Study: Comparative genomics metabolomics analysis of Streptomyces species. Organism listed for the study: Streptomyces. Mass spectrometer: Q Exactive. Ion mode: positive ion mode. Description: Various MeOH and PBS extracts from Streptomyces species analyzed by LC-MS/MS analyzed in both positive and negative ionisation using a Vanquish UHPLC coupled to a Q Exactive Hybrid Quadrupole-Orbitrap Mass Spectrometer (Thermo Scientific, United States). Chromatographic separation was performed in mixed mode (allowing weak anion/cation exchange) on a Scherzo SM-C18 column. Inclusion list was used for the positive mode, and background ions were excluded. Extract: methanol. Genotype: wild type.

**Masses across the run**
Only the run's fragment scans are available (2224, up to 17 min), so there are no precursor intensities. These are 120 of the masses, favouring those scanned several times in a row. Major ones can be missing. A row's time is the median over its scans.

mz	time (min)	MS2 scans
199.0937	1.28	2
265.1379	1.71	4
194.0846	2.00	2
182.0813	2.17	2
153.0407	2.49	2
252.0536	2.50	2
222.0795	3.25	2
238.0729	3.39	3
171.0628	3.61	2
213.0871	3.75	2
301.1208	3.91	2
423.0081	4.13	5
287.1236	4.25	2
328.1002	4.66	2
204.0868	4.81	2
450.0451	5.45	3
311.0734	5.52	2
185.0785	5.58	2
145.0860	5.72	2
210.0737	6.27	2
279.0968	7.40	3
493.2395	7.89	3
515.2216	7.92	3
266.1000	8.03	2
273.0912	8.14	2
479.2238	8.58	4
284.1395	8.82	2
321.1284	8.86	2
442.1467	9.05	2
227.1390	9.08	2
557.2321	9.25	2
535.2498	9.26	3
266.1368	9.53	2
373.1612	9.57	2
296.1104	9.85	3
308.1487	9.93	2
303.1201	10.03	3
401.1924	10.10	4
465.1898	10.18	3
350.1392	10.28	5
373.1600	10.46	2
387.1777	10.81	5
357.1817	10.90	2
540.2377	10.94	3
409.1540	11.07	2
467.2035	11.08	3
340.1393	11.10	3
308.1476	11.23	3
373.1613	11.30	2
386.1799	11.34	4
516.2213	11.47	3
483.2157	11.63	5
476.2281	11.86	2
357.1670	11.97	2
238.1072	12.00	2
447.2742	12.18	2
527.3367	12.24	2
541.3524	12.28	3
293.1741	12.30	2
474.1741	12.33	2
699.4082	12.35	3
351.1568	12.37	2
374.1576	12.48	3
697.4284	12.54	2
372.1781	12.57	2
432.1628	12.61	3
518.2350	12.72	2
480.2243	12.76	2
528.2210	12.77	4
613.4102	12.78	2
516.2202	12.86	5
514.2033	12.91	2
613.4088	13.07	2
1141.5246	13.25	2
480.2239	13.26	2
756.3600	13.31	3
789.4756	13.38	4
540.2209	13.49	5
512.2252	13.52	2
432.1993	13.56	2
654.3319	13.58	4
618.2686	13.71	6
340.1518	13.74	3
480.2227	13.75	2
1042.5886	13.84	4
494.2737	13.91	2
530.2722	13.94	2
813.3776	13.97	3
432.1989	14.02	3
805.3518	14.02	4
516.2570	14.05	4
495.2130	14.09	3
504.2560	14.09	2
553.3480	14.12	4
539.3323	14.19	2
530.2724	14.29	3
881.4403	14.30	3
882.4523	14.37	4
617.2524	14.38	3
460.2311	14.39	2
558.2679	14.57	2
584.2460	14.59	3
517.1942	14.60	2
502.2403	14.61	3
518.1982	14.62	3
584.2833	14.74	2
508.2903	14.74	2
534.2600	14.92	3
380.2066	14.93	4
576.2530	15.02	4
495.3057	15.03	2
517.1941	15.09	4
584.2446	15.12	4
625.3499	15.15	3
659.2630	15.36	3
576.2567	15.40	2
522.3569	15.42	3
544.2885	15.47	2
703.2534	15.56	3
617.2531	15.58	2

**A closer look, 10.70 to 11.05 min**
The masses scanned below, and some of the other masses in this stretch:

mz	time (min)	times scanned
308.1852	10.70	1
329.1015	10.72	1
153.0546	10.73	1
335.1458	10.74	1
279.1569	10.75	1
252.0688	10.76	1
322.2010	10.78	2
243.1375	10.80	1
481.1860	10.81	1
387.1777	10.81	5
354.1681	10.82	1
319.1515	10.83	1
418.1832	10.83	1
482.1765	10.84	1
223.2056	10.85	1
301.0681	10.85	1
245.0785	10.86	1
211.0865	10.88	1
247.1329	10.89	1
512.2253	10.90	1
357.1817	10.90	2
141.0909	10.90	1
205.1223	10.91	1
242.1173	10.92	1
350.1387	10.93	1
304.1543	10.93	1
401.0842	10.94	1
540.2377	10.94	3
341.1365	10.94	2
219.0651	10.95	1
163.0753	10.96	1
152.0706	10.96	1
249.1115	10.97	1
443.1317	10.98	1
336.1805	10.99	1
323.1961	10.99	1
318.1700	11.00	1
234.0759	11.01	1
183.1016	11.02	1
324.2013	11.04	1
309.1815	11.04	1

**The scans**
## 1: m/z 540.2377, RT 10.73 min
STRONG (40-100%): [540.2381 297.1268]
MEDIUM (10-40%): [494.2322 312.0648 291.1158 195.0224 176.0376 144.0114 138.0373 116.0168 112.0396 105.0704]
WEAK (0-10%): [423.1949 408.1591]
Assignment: C25H38N3O8S+; most likely C25H37N3O8S as [M+H]+. No structure assigned. (p = 0.85).
Annotated peaks: 540.2381: C25H38N3O8S+ (precursor) | 494.2322: C24H36N3O6S+ loss of CH2O2 | 423.1949: C21H31N2O5S+ loss of C4H7NO3 | 408.1591: C19H26N3O5S+ loss of C6H12O3 | 312.0648: C12H14N3O5S+ | 291.1158: C15H19N2O2S+ | 176.0376: C6H10NO3S+ | 144.0114: C5H6NO2S+ | 138.0373: C7H8NS+ | 116.0168: C4H6NOS+ | 112.0396: C5H6NO2+ | 105.0704: C8H9+

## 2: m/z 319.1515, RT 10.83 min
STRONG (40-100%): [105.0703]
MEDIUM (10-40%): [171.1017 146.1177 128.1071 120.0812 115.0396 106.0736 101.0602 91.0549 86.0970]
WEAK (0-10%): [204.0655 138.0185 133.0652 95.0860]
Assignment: By mass alone: 171.1017 C9H15O3+, 146.1177 C7H16NO2+, 128.1071 C7H14NO+, 120.0812 C8H10N+, 115.0396 C5H7O3+, 105.0703 C8H9+, 101.0602 C5H9O2+, 95.0860 C7H11+, 91.0549 C7H7+, 86.0970 C5H12N+. Commonly read as 86.0970 (leucine or isoleucine immonium), though other structures fit. Formula: undetermined. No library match.

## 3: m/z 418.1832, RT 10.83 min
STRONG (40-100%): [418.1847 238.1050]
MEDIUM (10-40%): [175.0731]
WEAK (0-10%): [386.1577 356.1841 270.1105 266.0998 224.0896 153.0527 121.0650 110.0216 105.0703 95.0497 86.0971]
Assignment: C20H29NNaO7+; most likely C20H29NO7 as [M+Na]+. No structure assigned. (p = 0.89).
Annotated peaks: 418.1847: C20H29NNaO7+ (precursor) | 386.1577: C19H25NNaO6+ loss of CH4O | 266.0998: C11H17NNaO5+ loss of C9H12O2 | 238.1050: C10H17NNaO4+ loss of C10H12O3 | 175.0731: C9H12NaO2+ | 121.0650: C8H9O+ | 110.0216: C3H5NNaO2+ | 105.0703: C8H9+

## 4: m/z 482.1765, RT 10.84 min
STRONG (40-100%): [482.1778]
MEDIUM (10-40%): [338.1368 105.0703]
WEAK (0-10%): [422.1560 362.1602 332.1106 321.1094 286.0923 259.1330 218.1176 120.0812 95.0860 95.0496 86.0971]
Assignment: Precursor loses C2H4O2 to 422.1560. By mass alone: 120.0812 C8H10N+, 105.0703 C8H9+, 95.0860 C7H11+, 95.0496 C6H7O+, 86.0971 C5H12N+. Commonly read as 120.0812 (phenylalanine immonium), 86.0971 (leucine or isoleucine immonium), though other structures fit. Candidate ion formulas, none certain: C21H28N3O10+ 0.35. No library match.

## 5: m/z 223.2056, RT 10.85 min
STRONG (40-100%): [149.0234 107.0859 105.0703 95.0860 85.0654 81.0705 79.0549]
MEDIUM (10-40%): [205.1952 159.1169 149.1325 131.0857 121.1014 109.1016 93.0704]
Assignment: C15H27O+; most likely C15H26O as [M+H]+. No structure assigned. (p = 0.70).
Annotated peaks: 205.1952: C15H25+ loss of H2O | 149.1325: C11H17+ loss of C4H10O | 121.1014: C9H13+ loss of C6H14O | 109.1016: C8H13+ loss of C7H14O | 107.0859: C8H11+ loss of C7H16O | 105.0703: C8H9+ | 95.0860: C7H11+ loss of C8H16O | 93.0704: C7H9+ loss of C8H18O | 85.0654: C5H9O+ loss of C10H18 | 81.0705: C6H9+ loss of C9H18O | 79.0549: C6H7+ loss of C9H20O

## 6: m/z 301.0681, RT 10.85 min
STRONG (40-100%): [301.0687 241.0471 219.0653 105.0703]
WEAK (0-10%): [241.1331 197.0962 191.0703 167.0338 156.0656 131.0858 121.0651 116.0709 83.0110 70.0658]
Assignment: C14H14NaO6+; most likely C14H14O6 as [M+Na]+. No structure assigned. (p = 0.94).
Annotated peaks: 301.0687: C14H14NaO6+ (precursor) | 241.0471: C12H10NaO4+ loss of C2H4O2 | 219.0653: C12H11O4+ loss of C2H3NaO2 | 191.0703: C11H11O3+ loss of C3H3NaO3 | 105.0703: C8H9+ loss of C6H5NaO6

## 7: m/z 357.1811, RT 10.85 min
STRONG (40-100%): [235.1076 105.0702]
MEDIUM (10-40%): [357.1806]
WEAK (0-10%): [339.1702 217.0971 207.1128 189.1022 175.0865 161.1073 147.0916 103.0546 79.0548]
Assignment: C20H25N2O4+; most likely C20H24N2O4 as [M+H]+. No structure assigned. (p = 0.93).
Annotated peaks: 357.1806: C20H25N2O4+ (precursor) | 339.1702: C20H23N2O3+ loss of H2O | 235.1076: C12H15N2O3+ loss of C8H10O | 217.0971: C12H13N2O2+ loss of C8H12O2 | 207.1128: C11H15N2O2+ loss of C9H10O2 | 161.1073: C10H13N2+ loss of C10H12O4 | 105.0702: C8H9+

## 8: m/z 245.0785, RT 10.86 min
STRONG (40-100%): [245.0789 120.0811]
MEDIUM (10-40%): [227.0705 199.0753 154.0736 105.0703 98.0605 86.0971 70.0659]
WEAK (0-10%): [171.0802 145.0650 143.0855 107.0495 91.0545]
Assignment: By mass alone: 143.0855 C11H11+, 107.0495 C7H7O+, 105.0703 C8H9+, 98.0605 C5H8NO+, 91.0545 C7H7+, 86.0971 C5H12N+. Commonly read as 86.0971 (leucine or isoleucine immonium), though other structures fit. Formula: undetermined. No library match.

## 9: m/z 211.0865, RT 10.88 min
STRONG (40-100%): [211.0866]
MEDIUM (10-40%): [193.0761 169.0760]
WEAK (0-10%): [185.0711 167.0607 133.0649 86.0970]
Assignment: Likely 1-acetyl beta carboline, CC(=O)c1nccc2c1[nH]c1ccccc12 (C13H10N2O, [M+H]+). (p = 0.74).
Annotated peaks: 211.0866: C13H11N2O+ (precursor) | 193.0761: C13H9N2+ loss of H2O | 185.0711: C11H9N2O+ loss of C2H2 | 169.0760: C11H9N2+ loss of C2H2O | 133.0649: C9H9O+ loss of C4H2N2
Chance of each structure for C13H10N2O [M+H]+: 0.74 1-acetyl beta carboline, CC(=O)c1nccc2c1[nH]c1ccccc12 | 0.05 1-(9H-pyrido[3,4-b]indol-4-yl)ethanone, CC(=O)c1cncc2[nH]c3ccccc3c12 | 0.21 something else

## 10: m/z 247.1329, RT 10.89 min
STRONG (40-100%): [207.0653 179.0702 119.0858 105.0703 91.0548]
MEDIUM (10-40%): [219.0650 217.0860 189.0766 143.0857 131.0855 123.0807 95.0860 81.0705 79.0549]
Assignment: The ion is C15H19O3+. (p = 1.00).
Annotated peaks: 217.0860: C13H13O3+ loss of C2H6 | 179.0702: C10H11O3+ loss of C5H8 | 143.0857: C11H11+ loss of C4H8O3 | 131.0855: C10H11+ loss of C5H8O3 | 123.0807: C8H11O+ loss of C7H8O2 | 119.0858: C9H11+ loss of C6H8O3 | 105.0703: C8H9+ loss of C7H10O3 | 95.0860: C7H11+ loss of C8H8O3 | 91.0548: C7H7+ loss of C8H12O3 | 81.0705: C6H9+ loss of C9H10O3 | 79.0549: C6H7+ loss of C9H12O3
Chance of each structure for C15H20O4 [M+H-H2O]+: 0.12 Hulupinic acid, CC(C)=CCC1(CC=C(C)C)C(=O)C(O)=C(O)C1=O | 0.88 something else

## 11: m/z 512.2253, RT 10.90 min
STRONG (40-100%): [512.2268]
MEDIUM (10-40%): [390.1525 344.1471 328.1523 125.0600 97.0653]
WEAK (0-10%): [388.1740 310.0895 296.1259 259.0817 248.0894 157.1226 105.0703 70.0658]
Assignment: By mass alone: 157.1226 C9H17O2+, 125.0600 C7H9O2+, 105.0703 C8H9+, 97.0653 C6H9O+, 70.0658 C4H8N+. Commonly read as 70.0658 (proline immonium), though other structures fit. Candidate ion formulas, none certain: C21H39NO11P+ 0.47; C26H35NNaO8+ 0.24; C24H38N3O5S2+ 0.19. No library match.

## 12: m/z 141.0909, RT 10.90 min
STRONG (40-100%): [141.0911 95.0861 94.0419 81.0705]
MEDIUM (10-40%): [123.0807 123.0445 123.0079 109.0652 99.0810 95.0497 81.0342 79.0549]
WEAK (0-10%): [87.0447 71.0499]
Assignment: The ion is C8H13O2+. (p = 1.00).
Annotated peaks: 141.0911: C8H13O2+ (precursor) | 123.0807: C8H11O+ loss of H2O | 109.0652: C7H9O+ loss of CH4O | 99.0810: C6H11O+ loss of C2H2O | 95.0861: C7H11+ loss of CH2O2 | 95.0497: C6H7O+ loss of C2H6O | 94.0419: C6H6O+• | 87.0447: C4H7O2+ loss of C4H6 | 81.0705: C6H9+ loss of C2H4O2 | 81.0342: C5H5O+ loss of C3H8O | 79.0549: C6H7+ loss of C2H6O2 | 71.0499: C4H7O+ loss of C4H6O

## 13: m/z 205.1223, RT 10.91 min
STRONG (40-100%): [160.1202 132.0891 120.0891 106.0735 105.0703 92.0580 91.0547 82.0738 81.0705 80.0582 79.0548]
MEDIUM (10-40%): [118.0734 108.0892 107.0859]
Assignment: Best ion formula, uncertain: C13H17O2+. Much of the strong signal is not assigned to this ion.

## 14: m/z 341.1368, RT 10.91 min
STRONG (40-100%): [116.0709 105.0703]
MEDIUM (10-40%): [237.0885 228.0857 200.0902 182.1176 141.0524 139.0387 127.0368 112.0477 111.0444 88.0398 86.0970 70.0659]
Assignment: By mass alone: 116.0709 C5H10NO2+, 111.0444 C6H7O2+, 105.0703 C8H9+, 88.0398 C3H6NO2+, 86.0970 C5H12N+. Commonly read as 86.0970 (leucine or isoleucine immonium), though other structures fit. Formula: undetermined. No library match.

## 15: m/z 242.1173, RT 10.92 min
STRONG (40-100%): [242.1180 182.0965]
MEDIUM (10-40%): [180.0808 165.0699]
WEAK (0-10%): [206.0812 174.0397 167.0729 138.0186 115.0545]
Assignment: The ion is C15H16NO2+. (p = 1.00).
Annotated peaks: 242.1180: C15H16NO2+ (precursor) | 182.0965: C13H12N+ loss of C2H4O2 | 180.0808: C13H10N+ loss of C2H6O2 | 165.0699: C13H9+ loss of C2H7NO2

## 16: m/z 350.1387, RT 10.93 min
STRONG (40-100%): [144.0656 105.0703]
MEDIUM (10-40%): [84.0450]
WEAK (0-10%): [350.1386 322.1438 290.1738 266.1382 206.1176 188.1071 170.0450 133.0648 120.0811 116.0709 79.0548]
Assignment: Best ion formula, uncertain: C21H20NO4+. (p = 0.81).
Annotated peaks: 350.1386: C21H20NO4+ (precursor) | 188.1071: C12H14NO+ loss of C9H6O3 | 144.0656: C6H10NO3+ | 120.0811: C8H10N+ | 116.0709: C5H10NO2+ | 105.0703: C8H9+ | 84.0450: C4H6NO+

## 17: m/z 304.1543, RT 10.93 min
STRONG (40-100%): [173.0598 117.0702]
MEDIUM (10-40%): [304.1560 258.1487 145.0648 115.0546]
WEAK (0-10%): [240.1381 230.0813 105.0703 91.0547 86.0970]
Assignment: C17H22NO4+; most likely C17H21NO4 as [M+H]+. No structure assigned. (p = 0.97). Likely class: Carboxylic acids and derivatives.
Annotated peaks: 304.1560: C17H22NO4+ (precursor) | 258.1487: C16H20NO2+ loss of CH2O2 | 230.0813: C13H12NO3+ loss of C4H10O | 173.0598: C11H9O2+ loss of C6H13NO2 | 145.0648: C10H9O+ loss of C7H13NO3 | 117.0702: C9H9+ loss of C8H13NO4 | 115.0546: C9H7+ loss of C8H15NO4 | 105.0703: C8H9+ loss of C9H13NO4

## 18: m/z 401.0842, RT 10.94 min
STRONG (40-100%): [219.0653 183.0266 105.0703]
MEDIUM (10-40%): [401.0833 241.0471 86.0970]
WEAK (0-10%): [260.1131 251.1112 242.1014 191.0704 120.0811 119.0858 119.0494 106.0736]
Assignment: By mass alone: 120.0811 C8H10N+, 119.0858 C9H11+, 105.0703 C8H9+, 86.0970 C5H12N+. Commonly read as 86.0970 (leucine or isoleucine immonium), though other structures fit. Candidate ion formulas, none certain: C16H21N2O6S2+ 0.30. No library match.

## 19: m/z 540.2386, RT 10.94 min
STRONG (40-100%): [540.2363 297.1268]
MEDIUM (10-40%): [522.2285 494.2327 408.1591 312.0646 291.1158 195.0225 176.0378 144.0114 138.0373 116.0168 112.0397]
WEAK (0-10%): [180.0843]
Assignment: C25H38N3O8S+; most likely C25H37N3O8S as [M+H]+. No structure assigned. (p = 0.85).
Annotated peaks: 540.2363: C25H38N3O8S+ (precursor) | 522.2285: C25H36N3O7S+ loss of H2O | 494.2327: C24H36N3O6S+ loss of CH2O2 | 408.1591: C19H26N3O5S+ loss of C6H12O3 | 312.0646: C12H14N3O5S+ | 297.1268: C14H21N2O3S+ | 291.1158: C15H19N2O2S+ | 180.0843: C10H14NS+ | 176.0378: C6H10NO3S+ | 144.0114: C5H6NO2S+ | 138.0373: C7H8NS+ | 116.0168: C4H6NOS+ | 112.0397: C5H6NO2+

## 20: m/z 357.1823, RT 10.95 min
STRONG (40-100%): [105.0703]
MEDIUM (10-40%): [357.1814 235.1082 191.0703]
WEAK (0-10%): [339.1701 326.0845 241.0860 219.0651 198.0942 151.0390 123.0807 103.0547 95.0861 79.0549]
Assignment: C20H25N2O4+; most likely C20H24N2O4 as [M+H]+. No structure assigned. (p = 0.88).
Annotated peaks: 357.1814: C20H25N2O4+ (precursor) | 339.1701: C20H23N2O3+ loss of H2O | 241.0860: C15H13O3+ loss of C5H12N2O | 235.1082: C12H15N2O3+ loss of C8H10O | 219.0651: C12H11O4+ loss of C8H14N2 | 191.0703: C11H11O3+ loss of C9H14N2O | 151.0390: C8H7O3+ | 123.0807: C8H11O+ | 105.0703: C8H9+ | 95.0861: C7H11+ | 79.0549: C6H7+

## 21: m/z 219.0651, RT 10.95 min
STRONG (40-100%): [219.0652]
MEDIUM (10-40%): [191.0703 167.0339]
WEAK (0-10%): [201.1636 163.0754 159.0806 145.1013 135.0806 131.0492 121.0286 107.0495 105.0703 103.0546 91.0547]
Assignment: The ion is C12H11O4+. (p = 1.00).
Annotated peaks: 219.0652: C12H11O4+ (precursor) | 191.0703: C11H11O3+ loss of CO | 167.0339: C8H7O4+ loss of C4H4 | 163.0754: C10H11O2+ loss of C2O2 | 135.0806: C9H11O+ loss of C3O3 | 131.0492: C9H7O+ loss of C3H4O3 | 121.0286: C7H5O2+ loss of C5H6O2 | 107.0495: C7H7O+ loss of C5H4O3 | 105.0703: C8H9+ loss of C4H2O4 | 103.0546: C8H7+ loss of C4H4O4 | 91.0547: C7H7+ loss of C5H4O4

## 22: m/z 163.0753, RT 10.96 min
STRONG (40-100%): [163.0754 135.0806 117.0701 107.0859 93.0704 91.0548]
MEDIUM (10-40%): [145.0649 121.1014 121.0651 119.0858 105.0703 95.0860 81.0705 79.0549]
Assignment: The ion is C10H11O2+. (p = 1.00).
Annotated peaks: 163.0754: C10H11O2+ (precursor) | 145.0649: C10H9O+ loss of H2O | 135.0806: C9H11O+ loss of CO | 121.0651: C8H9O+ loss of C2H2O | 119.0858: C9H11+ loss of CO2 | 117.0701: C9H9+ loss of CH2O2 | 107.0859: C8H11+ loss of C2O2 | 105.0703: C8H9+ loss of C2H2O2 | 93.0704: C7H9+ loss of C3H2O2 | 91.0548: C7H7+ loss of C3H4O2 | 81.0705: C6H9+ loss of C4H2O2 | 79.0549: C6H7+ loss of C4H4O2

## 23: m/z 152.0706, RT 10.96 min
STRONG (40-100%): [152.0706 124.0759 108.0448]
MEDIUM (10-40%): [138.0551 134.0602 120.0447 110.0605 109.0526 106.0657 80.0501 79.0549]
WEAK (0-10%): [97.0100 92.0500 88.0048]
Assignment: The ion is C8H10NO2+. (p = 1.00).
Annotated peaks: 152.0706: C8H10NO2+ (precursor) | 138.0551: C7H8NO2+ loss of CH2 | 134.0602: C8H8NO+ loss of H2O | 124.0759: C7H10NO+ loss of CO | 120.0447: C7H6NO+ loss of CH4O | 110.0605: C6H8NO+ loss of C2H2O | 109.0526: C6H7NO+• | 108.0448: C6H6NO+ loss of C2H4O | 106.0657: C7H8N+ loss of CH2O2 | 92.0500: C6H6N+ loss of C2H4O2 | 80.0501: C5H6N+ loss of C3H4O2 | 79.0549: C6H7+ loss of C2H3NO2

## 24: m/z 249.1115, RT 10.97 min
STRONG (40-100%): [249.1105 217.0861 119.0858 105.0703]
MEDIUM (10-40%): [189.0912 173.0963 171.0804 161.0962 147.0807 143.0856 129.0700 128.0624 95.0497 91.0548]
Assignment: Precursor loses CH4O to 217.0861, C2H4O2 to 189.0912. Candidate ion formulas, none certain: C14H17O4+ 0.52. If C14H17O4+: assigned product ions: 217.0861 C13H13O3+, 189.0912 C12H13O2+, 173.0963 C12H13O+, 171.0804 C12H11O+, 161.0962 C11H13O+, 147.0807 C10H11O+, 143.0856 C11H11+, 129.0700 C10H9+, 119.0858 C9H11+, 105.0703 C8H9+, 95.0497 C6H7O+, 91.0548 C7H7+. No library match. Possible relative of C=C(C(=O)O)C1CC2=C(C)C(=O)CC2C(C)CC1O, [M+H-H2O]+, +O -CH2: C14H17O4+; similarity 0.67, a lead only.

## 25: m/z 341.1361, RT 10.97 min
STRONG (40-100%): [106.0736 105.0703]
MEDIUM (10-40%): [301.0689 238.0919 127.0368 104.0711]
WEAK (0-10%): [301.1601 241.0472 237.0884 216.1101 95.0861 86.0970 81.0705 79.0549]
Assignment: By mass alone: 105.0703 C8H9+, 104.0711 C4H10NO2+. Formula: undetermined. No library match.

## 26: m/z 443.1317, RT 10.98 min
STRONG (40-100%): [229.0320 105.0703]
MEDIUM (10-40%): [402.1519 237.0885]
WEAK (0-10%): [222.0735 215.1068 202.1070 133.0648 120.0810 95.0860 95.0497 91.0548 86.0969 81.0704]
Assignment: By mass alone: 105.0703 C8H9+, 86.0969 C5H12N+. Formula: undetermined. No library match.

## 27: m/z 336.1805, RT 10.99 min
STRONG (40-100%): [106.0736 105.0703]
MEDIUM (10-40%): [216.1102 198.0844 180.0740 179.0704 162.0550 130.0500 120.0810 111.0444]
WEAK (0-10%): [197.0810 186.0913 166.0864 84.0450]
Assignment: Best ion formula, uncertain: C18H26NO5+. (p = 0.60).
Annotated peaks: 197.0810: C10H13O4+ loss of C8H13NO | 186.0913: C12H12NO+ loss of C6H14O4 | 179.0704: C10H11O3+ loss of C8H15NO2 | 166.0864: C9H12NO2+ loss of C9H14O3 | 162.0550: C9H8NO2+ loss of C9H18O3 | 130.0500: C5H8NO3+ | 120.0810: C8H10N+ | 111.0444: C6H7O2+ | 105.0703: C8H9+ | 84.0450: C4H6NO+

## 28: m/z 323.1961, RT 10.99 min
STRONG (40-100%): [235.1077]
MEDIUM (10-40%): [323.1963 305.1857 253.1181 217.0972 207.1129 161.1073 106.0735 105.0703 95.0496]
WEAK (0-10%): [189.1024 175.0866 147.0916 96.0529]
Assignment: Precursor loses H2O to 305.1857. Candidate ion formulas, none certain: C17H27N2O4+ 0.85. The first would be C17H26N2O4 as [M+H]+. If C17H27N2O4+: peaks explained: 305.1857 C17H25N2O3+, 253.1181 C12H17N2O4+, 235.1077 C12H15N2O3+, 207.1129 C11H15N2O2+, 189.1024 C11H13N2O+, 175.0866 C10H11N2O+, 161.1073 C10H13N2+, 147.0916 C9H11N2+, 105.0703 C8H9+, 95.0496 C6H7O+. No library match.

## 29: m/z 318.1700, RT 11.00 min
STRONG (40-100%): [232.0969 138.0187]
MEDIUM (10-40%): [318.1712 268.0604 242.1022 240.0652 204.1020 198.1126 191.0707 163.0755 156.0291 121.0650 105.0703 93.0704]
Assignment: The ion is C18H24NO4+. (p = 0.94).
Annotated peaks: 318.1712: C18H24NO4+ (precursor) | 232.0969: C13H14NO3+ loss of C5H10O | 204.1020: C12H14NO2+ loss of C6H10O2 | 198.1126: C10H16NO3+ loss of C8H8O | 191.0707: C11H11O3+ loss of C7H13NO | 163.0755: C10H11O2+ loss of C8H13NO2 | 156.0291: C6H6NO4+ loss of C12H18 | 138.0187: C6H4NO3+ loss of C12H20O | 121.0650: C8H9O+ loss of C10H15NO3 | 105.0703: C8H9+ | 93.0704: C7H9+

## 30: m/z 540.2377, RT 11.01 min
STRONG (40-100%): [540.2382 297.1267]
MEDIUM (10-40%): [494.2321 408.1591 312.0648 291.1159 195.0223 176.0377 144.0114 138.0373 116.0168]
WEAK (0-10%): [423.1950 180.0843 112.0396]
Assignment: C25H38N3O8S+; most likely C25H37N3O8S as [M+H]+. No structure assigned. (p = 0.85).
Annotated peaks: 540.2382: C25H38N3O8S+ (precursor) | 494.2321: C24H36N3O6S+ loss of CH2O2 | 423.1950: C21H31N2O5S+ loss of C4H7NO3 | 408.1591: C19H26N3O5S+ loss of C6H12O3 | 312.0648: C12H14N3O5S+ | 291.1159: C15H19N2O2S+ | 195.0223: C8H7N2O2S+ | 180.0843: C10H14NS+ | 176.0377: C6H10NO3S+ | 144.0114: C5H6NO2S+ | 138.0373: C7H8NS+ | 116.0168: C4H6NOS+ | 112.0396: C5H6NO2+

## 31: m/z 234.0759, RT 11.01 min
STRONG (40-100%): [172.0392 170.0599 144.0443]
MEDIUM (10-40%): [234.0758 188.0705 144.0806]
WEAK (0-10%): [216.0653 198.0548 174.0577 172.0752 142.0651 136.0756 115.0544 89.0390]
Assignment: C12H12NO4+; most likely C12H11NO4 as [M+H]+. No structure assigned. (p = 0.97).
Annotated peaks: 234.0758: C12H12NO4+ (precursor) | 216.0653: C12H10NO3+ loss of H2O | 198.0548: C12H8NO2+ loss of 2 H2O | 188.0705: C11H10NO2+ loss of CH2O2 | 172.0752: C11H10NO+ loss of CH2O3 | 172.0392: C10H6NO2+ loss of C2H6O2 | 170.0599: C11H8NO+ loss of CH2O2 + H2O | 144.0806: C10H10N+ loss of C2H2O4 | 144.0443: C9H6NO+ loss of C3H6O3 | 142.0651: C10H8N+ loss of C2H4O4 | 136.0756: C8H10NO+ loss of C4H2O3 | 115.0544: C9H7+ loss of C3H5NO4 | 89.0390: C7H5+ loss of C5H7NO4
Chance of each structure for C12H11NO4 [M+H]+: 0.26 CC(O)c1onc(-c2ccccc2)c1C(=O)O | 0.74 something else

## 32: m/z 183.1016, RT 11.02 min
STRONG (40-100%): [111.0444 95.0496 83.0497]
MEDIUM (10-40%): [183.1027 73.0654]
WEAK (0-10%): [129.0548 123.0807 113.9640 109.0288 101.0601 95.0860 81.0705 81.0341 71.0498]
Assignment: The ion is C10H15O3+. (p = 1.00).
Annotated peaks: 183.1027: C10H15O3+ (precursor) | 111.0444: C6H7O2+ loss of C4H8O | 109.0288: C6H5O2+ loss of C4H10O | 101.0601: C5H9O2+ loss of C5H6O | 95.0496: C6H7O+ loss of C4H8O2 | 83.0497: C5H7O+ loss of C5H8O2 | 73.0654: C4H9O+ loss of C6H6O2 | 71.0498: C4H7O+ loss of C6H8O2

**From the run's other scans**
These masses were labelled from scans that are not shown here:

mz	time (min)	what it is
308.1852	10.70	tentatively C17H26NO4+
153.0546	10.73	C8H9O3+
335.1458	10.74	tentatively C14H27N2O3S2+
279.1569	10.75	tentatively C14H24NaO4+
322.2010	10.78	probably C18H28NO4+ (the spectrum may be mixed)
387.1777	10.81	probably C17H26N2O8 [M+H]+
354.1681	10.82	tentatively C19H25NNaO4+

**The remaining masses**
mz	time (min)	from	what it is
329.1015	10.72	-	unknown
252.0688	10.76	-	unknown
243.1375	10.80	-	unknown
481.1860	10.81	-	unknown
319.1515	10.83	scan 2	unknown
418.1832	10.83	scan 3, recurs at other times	probably C20H29NO7 [M+Na]+ (perhaps background, or a peak's tail)
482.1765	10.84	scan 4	unknown
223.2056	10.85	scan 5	probably C15H26O [M+H]+
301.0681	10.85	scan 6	probably C14H14O6 [M+Na]+
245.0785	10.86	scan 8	unknown
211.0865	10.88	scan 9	likely 1-acetyl beta carboline, C13H10N2O [M+H]+
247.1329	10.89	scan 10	C15H19O3+
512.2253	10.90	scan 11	unknown
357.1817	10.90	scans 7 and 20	probably C20H24N2O4 [M+H]+
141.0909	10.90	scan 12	C8H13O2+
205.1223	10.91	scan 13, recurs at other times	tentatively C13H17O2+ (the spectrum may be mixed) (perhaps background, or a peak's tail)
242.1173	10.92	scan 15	C15H16NO2+
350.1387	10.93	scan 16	tentatively C21H20NO4+
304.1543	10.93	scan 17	probably C17H21NO4 [M+H]+
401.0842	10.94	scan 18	unknown
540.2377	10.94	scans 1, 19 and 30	probably C25H37N3O8S [M+H]+
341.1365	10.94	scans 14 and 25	unknown
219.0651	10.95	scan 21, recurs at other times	C12H11O4+ (perhaps background, or a peak's tail)
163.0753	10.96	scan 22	C10H11O2+
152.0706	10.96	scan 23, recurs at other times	C8H10NO2+ (perhaps background, or a peak's tail)
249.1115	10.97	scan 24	unknown
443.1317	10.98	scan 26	unknown
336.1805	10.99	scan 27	tentatively C18H26NO5+
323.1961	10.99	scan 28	unknown
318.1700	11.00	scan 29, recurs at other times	C18H24NO4+ (perhaps background, or a peak's tail)
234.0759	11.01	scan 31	probably C12H11NO4 [M+H]+
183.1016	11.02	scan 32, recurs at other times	C10H15O3+ (perhaps background, or a peak's tail)
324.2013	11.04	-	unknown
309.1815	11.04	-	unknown